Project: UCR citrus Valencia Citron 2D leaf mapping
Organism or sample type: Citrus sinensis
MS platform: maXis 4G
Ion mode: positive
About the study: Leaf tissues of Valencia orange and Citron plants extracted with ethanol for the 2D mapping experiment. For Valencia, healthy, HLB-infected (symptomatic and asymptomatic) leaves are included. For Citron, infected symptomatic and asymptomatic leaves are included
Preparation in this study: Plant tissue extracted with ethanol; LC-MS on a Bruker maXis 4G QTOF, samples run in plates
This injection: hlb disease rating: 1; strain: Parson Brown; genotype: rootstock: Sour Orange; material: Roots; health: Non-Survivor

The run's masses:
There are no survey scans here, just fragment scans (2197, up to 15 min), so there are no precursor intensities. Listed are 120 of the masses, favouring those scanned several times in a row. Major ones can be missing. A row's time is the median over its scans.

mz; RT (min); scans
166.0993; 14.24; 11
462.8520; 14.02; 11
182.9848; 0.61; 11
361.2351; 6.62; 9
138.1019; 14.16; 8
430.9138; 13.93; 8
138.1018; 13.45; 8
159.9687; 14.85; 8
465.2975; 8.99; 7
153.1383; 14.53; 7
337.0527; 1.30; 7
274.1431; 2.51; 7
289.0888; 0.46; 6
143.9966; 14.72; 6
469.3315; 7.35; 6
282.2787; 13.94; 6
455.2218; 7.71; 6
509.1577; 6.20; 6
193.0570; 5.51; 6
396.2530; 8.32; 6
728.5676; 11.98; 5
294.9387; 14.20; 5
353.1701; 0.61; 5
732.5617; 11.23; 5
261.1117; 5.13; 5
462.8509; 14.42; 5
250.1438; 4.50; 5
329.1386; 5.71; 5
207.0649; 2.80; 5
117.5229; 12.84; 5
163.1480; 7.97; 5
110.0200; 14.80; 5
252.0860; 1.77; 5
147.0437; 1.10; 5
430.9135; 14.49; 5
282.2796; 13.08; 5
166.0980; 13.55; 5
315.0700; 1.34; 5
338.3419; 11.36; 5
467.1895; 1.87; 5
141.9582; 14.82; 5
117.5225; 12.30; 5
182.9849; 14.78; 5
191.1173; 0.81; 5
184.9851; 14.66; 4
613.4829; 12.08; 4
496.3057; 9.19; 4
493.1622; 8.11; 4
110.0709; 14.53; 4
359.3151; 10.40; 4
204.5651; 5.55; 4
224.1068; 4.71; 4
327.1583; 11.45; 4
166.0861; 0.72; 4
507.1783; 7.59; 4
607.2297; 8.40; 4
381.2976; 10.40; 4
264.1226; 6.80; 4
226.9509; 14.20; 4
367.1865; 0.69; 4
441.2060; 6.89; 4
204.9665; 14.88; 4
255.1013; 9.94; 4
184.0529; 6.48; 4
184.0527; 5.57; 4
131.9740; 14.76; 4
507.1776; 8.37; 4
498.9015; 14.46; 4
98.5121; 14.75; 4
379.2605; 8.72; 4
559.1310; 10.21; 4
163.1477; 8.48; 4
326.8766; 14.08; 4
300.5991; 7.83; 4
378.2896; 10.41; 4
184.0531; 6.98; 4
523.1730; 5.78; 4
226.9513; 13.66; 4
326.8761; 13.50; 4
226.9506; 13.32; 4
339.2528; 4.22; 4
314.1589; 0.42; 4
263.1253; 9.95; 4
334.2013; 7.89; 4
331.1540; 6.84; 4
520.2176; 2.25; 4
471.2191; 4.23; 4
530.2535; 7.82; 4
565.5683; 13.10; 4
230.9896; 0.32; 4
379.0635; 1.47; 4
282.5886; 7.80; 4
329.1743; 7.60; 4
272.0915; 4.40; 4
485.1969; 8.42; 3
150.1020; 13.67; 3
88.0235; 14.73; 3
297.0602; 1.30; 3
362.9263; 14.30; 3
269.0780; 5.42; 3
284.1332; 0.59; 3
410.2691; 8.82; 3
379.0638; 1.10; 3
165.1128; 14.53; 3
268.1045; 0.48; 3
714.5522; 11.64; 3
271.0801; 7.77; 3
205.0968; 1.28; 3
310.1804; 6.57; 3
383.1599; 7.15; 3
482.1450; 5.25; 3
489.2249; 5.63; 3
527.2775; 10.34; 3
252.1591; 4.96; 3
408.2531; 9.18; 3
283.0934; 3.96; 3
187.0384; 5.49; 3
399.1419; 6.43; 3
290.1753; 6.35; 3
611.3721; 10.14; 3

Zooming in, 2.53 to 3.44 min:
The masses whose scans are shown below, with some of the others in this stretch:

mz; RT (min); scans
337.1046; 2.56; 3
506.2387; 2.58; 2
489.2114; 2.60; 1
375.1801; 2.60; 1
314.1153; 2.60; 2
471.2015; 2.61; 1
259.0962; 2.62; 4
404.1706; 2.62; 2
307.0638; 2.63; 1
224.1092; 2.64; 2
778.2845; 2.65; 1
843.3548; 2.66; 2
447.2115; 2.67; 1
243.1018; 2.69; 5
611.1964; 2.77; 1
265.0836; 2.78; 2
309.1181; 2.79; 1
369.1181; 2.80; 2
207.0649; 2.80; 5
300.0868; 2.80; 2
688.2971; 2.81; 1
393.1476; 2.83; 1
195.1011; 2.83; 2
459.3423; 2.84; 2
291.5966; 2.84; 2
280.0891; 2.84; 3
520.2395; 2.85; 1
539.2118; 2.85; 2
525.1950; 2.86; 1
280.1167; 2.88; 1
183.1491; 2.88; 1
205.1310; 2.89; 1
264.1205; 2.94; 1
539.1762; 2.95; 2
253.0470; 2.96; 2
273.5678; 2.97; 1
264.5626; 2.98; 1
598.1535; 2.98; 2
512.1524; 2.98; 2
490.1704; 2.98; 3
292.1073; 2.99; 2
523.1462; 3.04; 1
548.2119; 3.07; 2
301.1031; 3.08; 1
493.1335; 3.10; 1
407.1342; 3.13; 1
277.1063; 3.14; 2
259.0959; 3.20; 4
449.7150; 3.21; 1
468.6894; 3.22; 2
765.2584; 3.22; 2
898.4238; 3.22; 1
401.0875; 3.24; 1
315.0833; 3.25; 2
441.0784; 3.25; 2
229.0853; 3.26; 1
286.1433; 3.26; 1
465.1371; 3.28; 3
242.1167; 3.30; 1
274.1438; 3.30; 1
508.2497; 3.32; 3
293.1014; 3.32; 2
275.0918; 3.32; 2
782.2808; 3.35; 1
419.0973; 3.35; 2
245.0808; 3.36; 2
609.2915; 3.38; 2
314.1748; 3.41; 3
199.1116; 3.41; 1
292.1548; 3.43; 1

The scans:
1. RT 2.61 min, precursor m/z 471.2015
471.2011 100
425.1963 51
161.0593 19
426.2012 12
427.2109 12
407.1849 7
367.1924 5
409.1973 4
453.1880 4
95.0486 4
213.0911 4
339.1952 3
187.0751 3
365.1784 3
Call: Level 3: C26H30O8 | [M+H]+ | Limonin or isomer | CC1(C)OC2CC(=O)OCC23C1CC(=O)C1(C)C3CCC2(C)C(c3ccoc3)OC(=O)C3OC321.
Annotated peaks: 95.0486: C6H7O+ | 161.0593: C10H9O2+ | 187.0751: C12H11O2+ | 213.0911: C14H13O2+ | 339.1952: C22H27O3+ | 367.1924: C23H27O4+ | 407.1849: C25H27O5+ | 409.1973: C25H29O5+ | 425.1963: C25H29O6+ | 427.2109: C25H31O6+ | 453.1880: C26H29O7+ | 471.2011: precursor

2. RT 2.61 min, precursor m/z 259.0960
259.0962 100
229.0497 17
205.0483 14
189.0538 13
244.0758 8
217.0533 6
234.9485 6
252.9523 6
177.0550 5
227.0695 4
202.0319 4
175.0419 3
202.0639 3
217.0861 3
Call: C15H15O4+; most likely C15H14O4 as [M+H]+. No structure assigned.
Annotated peaks: 177.0550: C10H9O3+ | 189.0538: C11H9O3+ | 205.0483: C11H9O4+ | 217.0861: C13H13O3+ | 227.0695: C14H11O3+ | 229.0497: C13H9O4+ | 259.0962: precursor

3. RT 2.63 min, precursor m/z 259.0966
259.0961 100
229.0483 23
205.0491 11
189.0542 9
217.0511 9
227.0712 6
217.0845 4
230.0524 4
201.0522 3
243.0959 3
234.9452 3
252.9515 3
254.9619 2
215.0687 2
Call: C15H15O4+; most likely C15H14O4 as [M+H]+. No structure assigned.
Annotated peaks: 189.0542: C11H9O3+ | 205.0491: C11H9O4+ | 215.0687: C13H11O3+ | 217.0511: C12H9O4+ | 217.0845: C13H13O3+ | 227.0712: C14H11O3+ | 229.0483: C13H9O4+ | 259.0961: precursor

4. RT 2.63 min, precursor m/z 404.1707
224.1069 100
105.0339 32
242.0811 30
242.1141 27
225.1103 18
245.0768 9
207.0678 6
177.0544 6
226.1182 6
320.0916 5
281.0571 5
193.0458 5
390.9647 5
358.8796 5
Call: C21H26NO7+; most likely C21H25NO7 as [M+H]+. No structure assigned.
Annotated peaks: 105.0339: C7H5O+ | 177.0544: C10H9O3+ | 224.1069: C15H14NO+ | 242.0811: C14H12NO3+ | 320.0916: C19H14NO4+

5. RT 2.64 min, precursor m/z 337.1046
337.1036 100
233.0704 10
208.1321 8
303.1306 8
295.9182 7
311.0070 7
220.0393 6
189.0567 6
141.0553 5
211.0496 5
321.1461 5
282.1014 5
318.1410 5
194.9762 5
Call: Ion formula probably C18H18NaO5+. This scan alone may not settle the call.

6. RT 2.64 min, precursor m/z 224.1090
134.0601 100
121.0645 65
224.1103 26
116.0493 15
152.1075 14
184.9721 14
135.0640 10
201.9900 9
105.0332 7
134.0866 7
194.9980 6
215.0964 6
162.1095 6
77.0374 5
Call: Ion formula C12H18NOS+; adduct and structure open.
Annotated peaks: 77.0374: C6H5+ | 105.0332: C7H5O+ | 116.0493: C8H6N+ | 121.0645: C8H9O+ | 134.0601: C8H8NO+ | 152.1075: C9H14NO+ | 224.1103: precursor

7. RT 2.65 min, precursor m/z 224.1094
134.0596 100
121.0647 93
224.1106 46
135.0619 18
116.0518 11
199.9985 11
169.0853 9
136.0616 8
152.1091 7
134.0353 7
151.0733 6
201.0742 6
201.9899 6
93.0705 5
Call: C12H18NOS+; most likely C12H17NOS as [M+H]+. No structure assigned. This scan alone may not settle the call.
Annotated peaks: 93.0705: C7H9+ | 116.0518: C5H10NS+ | 121.0647: C8H9O+ | 134.0596: C8H8NO+ | 224.1106: precursor

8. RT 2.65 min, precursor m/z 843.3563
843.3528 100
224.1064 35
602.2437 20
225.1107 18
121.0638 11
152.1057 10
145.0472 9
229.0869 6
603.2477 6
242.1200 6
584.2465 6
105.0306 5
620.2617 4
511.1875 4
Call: Ion formula probably C42H55N2O16+. This ion alone may not settle the call.
Annotated peaks: 105.0306: C2H5N2O3+ | 121.0638: C8H9O+ | 152.1057: C9H14NO+ | 224.1064: C15H14NO+ | 225.1107: C12H17O4+ | 229.0869: C14H13O3+ | 584.2465: C31H38NO10+ | 602.2437: C27H40NO14+ | 843.3528: precursor

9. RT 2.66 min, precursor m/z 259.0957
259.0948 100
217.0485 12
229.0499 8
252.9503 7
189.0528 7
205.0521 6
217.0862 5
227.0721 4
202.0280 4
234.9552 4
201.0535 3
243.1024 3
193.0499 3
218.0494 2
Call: C15H15O4+; most likely C15H14O4 as [M+H]+. No structure assigned.

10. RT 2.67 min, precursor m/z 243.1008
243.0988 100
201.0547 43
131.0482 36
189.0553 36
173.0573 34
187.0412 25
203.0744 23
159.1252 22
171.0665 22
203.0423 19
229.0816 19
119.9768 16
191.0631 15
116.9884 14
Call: Ion formula probably C15H15O3+. Some main peaks are unassigned, so the spectrum may be mixed.

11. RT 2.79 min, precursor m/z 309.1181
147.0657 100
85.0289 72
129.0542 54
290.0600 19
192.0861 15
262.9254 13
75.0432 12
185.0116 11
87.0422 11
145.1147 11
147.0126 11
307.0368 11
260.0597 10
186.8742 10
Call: Ion formula C12H21O9+; adduct and structure open.
Candidates, with the chance of each: Neohesperidose, CC1OC(OC2C(O)OC(CO)C(O)C2O)C(O)C(O)C1O as [M+H-H2O]+, p=0.24 | OCC1OC(OC2C3COC2C(O)CO3)C(O)C(O)C1O as [M+H]+, p=0.15 | CC1(C(=O)O)OC1CCOC1OC(CO)C(O)C(O)C1O as [M+H]+, p=0.04 | none of these, p=0.57
Annotated peaks: 75.0432: C3H7O2+ | 85.0289: C4H5O2+ | 129.0542: C6H9O3+ | 147.0657: C6H11O4+

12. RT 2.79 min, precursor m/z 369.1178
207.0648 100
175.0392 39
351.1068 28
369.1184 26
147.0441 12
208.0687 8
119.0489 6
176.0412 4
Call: Ion formula C17H21O9+; adduct and structure open. Likely class: Cinnamic acids and derivatives.
Annotated peaks: 119.0489: C8H7O+ | 147.0441: C9H7O2+ | 175.0392: C10H7O3+ | 207.0648: C11H11O4+ | 351.1068: C17H19O8+

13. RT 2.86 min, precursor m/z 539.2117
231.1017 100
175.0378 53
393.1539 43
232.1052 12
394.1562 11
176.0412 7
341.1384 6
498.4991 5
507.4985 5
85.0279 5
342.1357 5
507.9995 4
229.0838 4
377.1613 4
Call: C26H35O12+; most likely C26H34O12 as [M+H]+. No structure assigned. Likely class: Coumarins and derivatives.
Candidates for C26H34O12 [M+H]+, with the chance of each: CC(C)=CCc1c(OC2OC(COC3OC(C)C(O)C(O)C3O)C(O)C(O)C2O)ccc2ccc(=O)oc12 (in silico), p=0.18 | none of these, p=0.82
Annotated peaks: 85.0279: C4H5O2+ | 175.0378: C10H7O3+ | 229.0838: C14H13O3+ | 231.1017: C14H15O3+ | 341.1384: C20H21O5+ | 377.1613: C20H25O7+ | 393.1539: C20H25O8+

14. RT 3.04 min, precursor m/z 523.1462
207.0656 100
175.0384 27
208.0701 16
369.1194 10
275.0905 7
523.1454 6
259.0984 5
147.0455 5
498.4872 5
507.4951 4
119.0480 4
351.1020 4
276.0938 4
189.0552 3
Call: C24H27O13+; most likely C24H26O13 as [M+H]+. No structure assigned. Likely class: Organooxygen compounds.
Annotated peaks: 175.0384: C10H7O3+ | 207.0656: C11H11O4+ | 259.0984: C15H15O4+ | 275.0905: C15H15O5+ | 369.1194: C17H21O9+

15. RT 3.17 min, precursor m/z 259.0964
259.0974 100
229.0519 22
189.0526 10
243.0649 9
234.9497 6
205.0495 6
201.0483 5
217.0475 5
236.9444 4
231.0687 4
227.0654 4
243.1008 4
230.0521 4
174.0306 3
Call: Ion formula C15H15O4+; adduct and structure open.

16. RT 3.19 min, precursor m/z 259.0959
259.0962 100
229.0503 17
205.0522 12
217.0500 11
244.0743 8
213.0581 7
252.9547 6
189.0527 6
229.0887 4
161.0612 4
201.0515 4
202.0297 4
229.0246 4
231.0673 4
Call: C15H15O4+; most likely C15H14O4 as [M+H]+. No structure assigned.

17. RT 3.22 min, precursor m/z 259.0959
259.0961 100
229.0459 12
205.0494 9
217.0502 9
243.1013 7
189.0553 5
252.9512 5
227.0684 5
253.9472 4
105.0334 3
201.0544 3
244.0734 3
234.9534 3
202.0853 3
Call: C15H15O4+; most likely C15H14O4 as [M+H]+. No structure assigned.

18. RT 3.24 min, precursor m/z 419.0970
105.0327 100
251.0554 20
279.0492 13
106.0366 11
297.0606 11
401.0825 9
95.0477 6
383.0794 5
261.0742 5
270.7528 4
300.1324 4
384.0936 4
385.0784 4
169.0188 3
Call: Ion formula C20H19O10+; adduct and structure open. Likely class: Organooxygen compounds.
Annotated peaks: 95.0477: C6H7O+ | 105.0327: C7H5O+ | 251.0554: C12H11O6+ | 261.0742: C14H13O5+ | 279.0492: C13H11O7+ | 297.0606: C13H13O8+ | 401.0825: C20H17O9+

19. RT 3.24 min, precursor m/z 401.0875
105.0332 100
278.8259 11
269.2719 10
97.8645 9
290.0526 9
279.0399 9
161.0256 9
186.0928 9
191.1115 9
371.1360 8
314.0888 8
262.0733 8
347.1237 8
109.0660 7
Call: Ion formula C20H17O9+; adduct and structure open. This ion alone may not settle the call.
Annotated peaks: 105.0332: C7H5O+ | 109.0660: C7H9O+

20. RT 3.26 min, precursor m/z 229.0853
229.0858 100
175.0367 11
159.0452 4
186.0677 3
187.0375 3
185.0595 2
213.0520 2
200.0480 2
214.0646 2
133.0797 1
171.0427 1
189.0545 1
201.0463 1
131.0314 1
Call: Ion formula C14H13O3+; adduct and structure open.

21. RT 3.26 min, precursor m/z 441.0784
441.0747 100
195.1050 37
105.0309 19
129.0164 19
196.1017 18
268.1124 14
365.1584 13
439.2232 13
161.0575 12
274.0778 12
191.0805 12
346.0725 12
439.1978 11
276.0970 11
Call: Ion formula C20H18NaO10+; adduct and structure open. This ion alone may not settle the call. Some main peaks are unassigned, so the spectrum may be mixed.

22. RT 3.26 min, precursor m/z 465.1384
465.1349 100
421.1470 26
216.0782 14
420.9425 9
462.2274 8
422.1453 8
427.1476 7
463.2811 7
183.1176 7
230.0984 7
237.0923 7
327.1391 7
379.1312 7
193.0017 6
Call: Ion formula probably C20H26NaO11+. This scan alone may not settle the call.

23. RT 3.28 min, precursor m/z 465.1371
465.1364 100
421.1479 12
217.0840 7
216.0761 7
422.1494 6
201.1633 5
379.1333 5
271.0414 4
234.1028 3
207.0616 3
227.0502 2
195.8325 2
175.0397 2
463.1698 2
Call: Ion formula probably C20H26NaO11+.
Annotated peaks: 175.0397: C10H7O3+ | 201.1633: C15H21+ | 207.0616: C9H12NaO4+ | 271.0414: C9H12NaO8+ | 379.1333: C17H24NaO8+ | 421.1479: C19H26NaO9+ | 465.1364: precursor

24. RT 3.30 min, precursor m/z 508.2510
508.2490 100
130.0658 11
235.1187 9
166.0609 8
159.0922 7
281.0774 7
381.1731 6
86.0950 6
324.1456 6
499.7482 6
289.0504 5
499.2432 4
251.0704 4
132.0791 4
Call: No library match. Formula: undetermined. Low-mass fragments fit 130.0658 C9H8N+, 86.0950 C5H12N+.

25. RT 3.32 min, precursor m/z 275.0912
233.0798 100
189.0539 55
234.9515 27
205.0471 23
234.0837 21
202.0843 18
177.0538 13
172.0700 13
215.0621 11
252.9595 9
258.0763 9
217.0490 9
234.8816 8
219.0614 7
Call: Ion formula C15H15O5+; adduct and structure open.
Annotated peaks: 177.0538: C10H9O3+ | 189.0539: C11H9O3+ | 217.0490: C12H9O4+ | 233.0798: C13H13O4+

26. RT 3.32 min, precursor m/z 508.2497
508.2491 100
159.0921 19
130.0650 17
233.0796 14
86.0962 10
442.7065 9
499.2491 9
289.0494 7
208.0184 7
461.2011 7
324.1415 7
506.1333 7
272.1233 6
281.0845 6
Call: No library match. Formula: undetermined. Low-mass fragments fit 130.0650 C9H8N+, 86.0962 C5H12N+.

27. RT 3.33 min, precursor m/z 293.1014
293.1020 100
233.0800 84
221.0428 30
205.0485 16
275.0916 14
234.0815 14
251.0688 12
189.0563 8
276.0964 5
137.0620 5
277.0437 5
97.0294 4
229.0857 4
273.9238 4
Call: C15H17O6+; most likely C15H16O6 as [M+H]+. No structure assigned.
Candidates for C15H16O6 [M+H]+, with the chance of each: Grandmarin, COc1cc2c(c3oc(=O)ccc13)C(O)C(O)C(C)(C)O2, p=0.32 | none of these, p=0.68
Annotated peaks: 97.0294: C5H5O2+ | 205.0485: C11H9O4+ | 221.0428: C11H9O5+ | 229.0857: C14H13O3+ | 233.0800: C13H13O4+ | 275.0916: C15H15O5+ | 293.1020: precursor

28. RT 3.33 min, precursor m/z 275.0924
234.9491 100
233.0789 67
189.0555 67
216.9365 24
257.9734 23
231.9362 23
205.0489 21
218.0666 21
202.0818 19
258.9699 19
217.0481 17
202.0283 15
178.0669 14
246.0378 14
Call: Comes out with scan 27, and the two masses fit one molecule, C15H16O6, as [M+H]+ there and [M+H-H2O]+ here. The ion is then C15H15O5+.

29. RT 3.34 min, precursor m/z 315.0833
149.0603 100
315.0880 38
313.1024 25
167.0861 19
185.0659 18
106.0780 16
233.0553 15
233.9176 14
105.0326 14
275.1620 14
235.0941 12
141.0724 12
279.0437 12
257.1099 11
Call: Appears at about the same time as scan 27, and the two masses fit one molecule, C15H16O6, as [M+H]+ there and [M+Na]+ here. So this ion is probably C15H16NaO6+.

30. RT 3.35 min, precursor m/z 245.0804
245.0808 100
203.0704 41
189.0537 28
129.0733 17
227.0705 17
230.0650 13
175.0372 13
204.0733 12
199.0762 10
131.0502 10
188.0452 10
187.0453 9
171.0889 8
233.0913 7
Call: Ion formula probably C14H13O4+.

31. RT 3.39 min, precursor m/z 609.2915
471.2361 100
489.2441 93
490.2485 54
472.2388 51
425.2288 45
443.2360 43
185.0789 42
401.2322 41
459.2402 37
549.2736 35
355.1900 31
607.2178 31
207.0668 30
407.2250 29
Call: Ion formula probably C31H45O12+. This scan alone may not settle the call.

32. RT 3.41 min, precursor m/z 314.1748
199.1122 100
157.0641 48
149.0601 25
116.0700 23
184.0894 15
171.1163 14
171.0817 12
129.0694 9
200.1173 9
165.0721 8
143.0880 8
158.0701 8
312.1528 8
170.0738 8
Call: Ion formula probably C19H24NO3+.
Annotated peaks: 116.0700: C5H10NO2+ | 129.0694: C10H9+ | 149.0601: C9H9O2+ | 157.0641: C11H9O+ | 171.0817: C12H11O+ | 171.1163: C13H15+ | 199.1122: C14H15O+

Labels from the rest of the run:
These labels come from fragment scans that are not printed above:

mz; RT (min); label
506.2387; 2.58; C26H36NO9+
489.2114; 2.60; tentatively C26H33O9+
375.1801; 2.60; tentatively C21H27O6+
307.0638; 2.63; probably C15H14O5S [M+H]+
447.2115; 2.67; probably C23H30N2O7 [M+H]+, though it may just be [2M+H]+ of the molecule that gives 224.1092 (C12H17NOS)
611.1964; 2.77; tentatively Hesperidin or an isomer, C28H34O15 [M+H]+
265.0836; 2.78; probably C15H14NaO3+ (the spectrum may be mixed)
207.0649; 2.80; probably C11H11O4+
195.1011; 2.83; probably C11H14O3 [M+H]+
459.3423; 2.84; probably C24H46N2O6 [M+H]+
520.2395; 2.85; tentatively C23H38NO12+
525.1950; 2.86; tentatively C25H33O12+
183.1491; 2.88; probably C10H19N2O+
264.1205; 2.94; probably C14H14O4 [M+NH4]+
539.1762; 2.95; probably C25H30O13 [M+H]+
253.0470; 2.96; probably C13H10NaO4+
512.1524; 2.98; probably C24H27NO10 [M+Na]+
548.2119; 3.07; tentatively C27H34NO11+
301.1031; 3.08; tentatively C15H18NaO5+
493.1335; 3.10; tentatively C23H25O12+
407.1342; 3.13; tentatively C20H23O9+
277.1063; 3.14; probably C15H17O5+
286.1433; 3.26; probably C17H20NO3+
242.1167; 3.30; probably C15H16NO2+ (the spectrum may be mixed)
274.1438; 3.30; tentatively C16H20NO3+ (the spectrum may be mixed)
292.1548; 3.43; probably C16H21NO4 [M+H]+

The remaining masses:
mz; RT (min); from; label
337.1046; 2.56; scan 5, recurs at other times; tentatively C18H18NaO5+ (perhaps background, or a peak's tail)
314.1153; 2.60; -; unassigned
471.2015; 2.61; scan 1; tentatively Limonin or an isomer, C26H30O8 [M+H]+
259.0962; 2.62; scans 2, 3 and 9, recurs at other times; probably C15H14O4 [M+H]+ (perhaps background, or a peak's tail)
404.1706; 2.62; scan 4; probably C21H25NO7 [M+H]+
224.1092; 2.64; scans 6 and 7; probably C12H17NOS [M+H]+
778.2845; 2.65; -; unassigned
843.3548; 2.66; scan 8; tentatively C42H55N2O16+
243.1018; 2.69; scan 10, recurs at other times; tentatively C15H15O3+ (the spectrum may be mixed) (perhaps background, or a peak's tail)
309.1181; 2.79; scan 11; C12H21O9+
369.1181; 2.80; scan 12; C17H21O9+
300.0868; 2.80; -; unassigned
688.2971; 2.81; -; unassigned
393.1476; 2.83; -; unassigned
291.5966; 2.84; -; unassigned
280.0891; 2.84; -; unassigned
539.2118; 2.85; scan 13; probably C26H34O12 [M+H]+
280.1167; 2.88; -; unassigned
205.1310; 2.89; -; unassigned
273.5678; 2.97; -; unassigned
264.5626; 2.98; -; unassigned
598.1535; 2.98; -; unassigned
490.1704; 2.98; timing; probably [M+H]+ of the molecule that gives 512.1524 (C24H27NO10)
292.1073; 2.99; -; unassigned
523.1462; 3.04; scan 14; probably C24H26O13 [M+H]+
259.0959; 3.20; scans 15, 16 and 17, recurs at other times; probably C15H14O4 [M+H]+ (perhaps background, or a peak's tail)
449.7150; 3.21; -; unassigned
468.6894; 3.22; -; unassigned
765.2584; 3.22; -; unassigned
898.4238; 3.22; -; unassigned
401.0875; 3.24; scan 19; probably C20H17O9+
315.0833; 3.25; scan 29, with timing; probably [M+Na]+ of the molecule that gives 293.1014 (C15H16O6)
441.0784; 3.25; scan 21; probably C20H18NaO10+ (the spectrum may be mixed)
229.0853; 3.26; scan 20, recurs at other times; probably C14H13O3+ (perhaps background, or a peak's tail)
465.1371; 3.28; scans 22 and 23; tentatively C20H26NaO11+
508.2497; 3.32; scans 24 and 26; unassigned
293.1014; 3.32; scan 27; probably C15H16O6 [M+H]+
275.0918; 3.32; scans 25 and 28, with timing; probably [M+H-H2O]+ of the molecule that gives 293.1014 (C15H16O6)
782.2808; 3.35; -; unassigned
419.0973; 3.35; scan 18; C20H19O10+
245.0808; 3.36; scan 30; tentatively C14H13O4+
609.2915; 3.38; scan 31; tentatively C31H45O12+
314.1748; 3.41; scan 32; tentatively C19H24NO3+
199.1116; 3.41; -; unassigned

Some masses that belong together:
- At 2.98 min, 2 masses probably come from one molecule, C24H27NO10: 512.1524 [M+Na]+ and 490.1704 [M+H]+.
- At 3.32 min, 3 masses probably come from one molecule, C15H16O6: 293.1014 [M+H]+, 315.0833 [M+Na]+ and 275.0918 [M+H-H2O]+.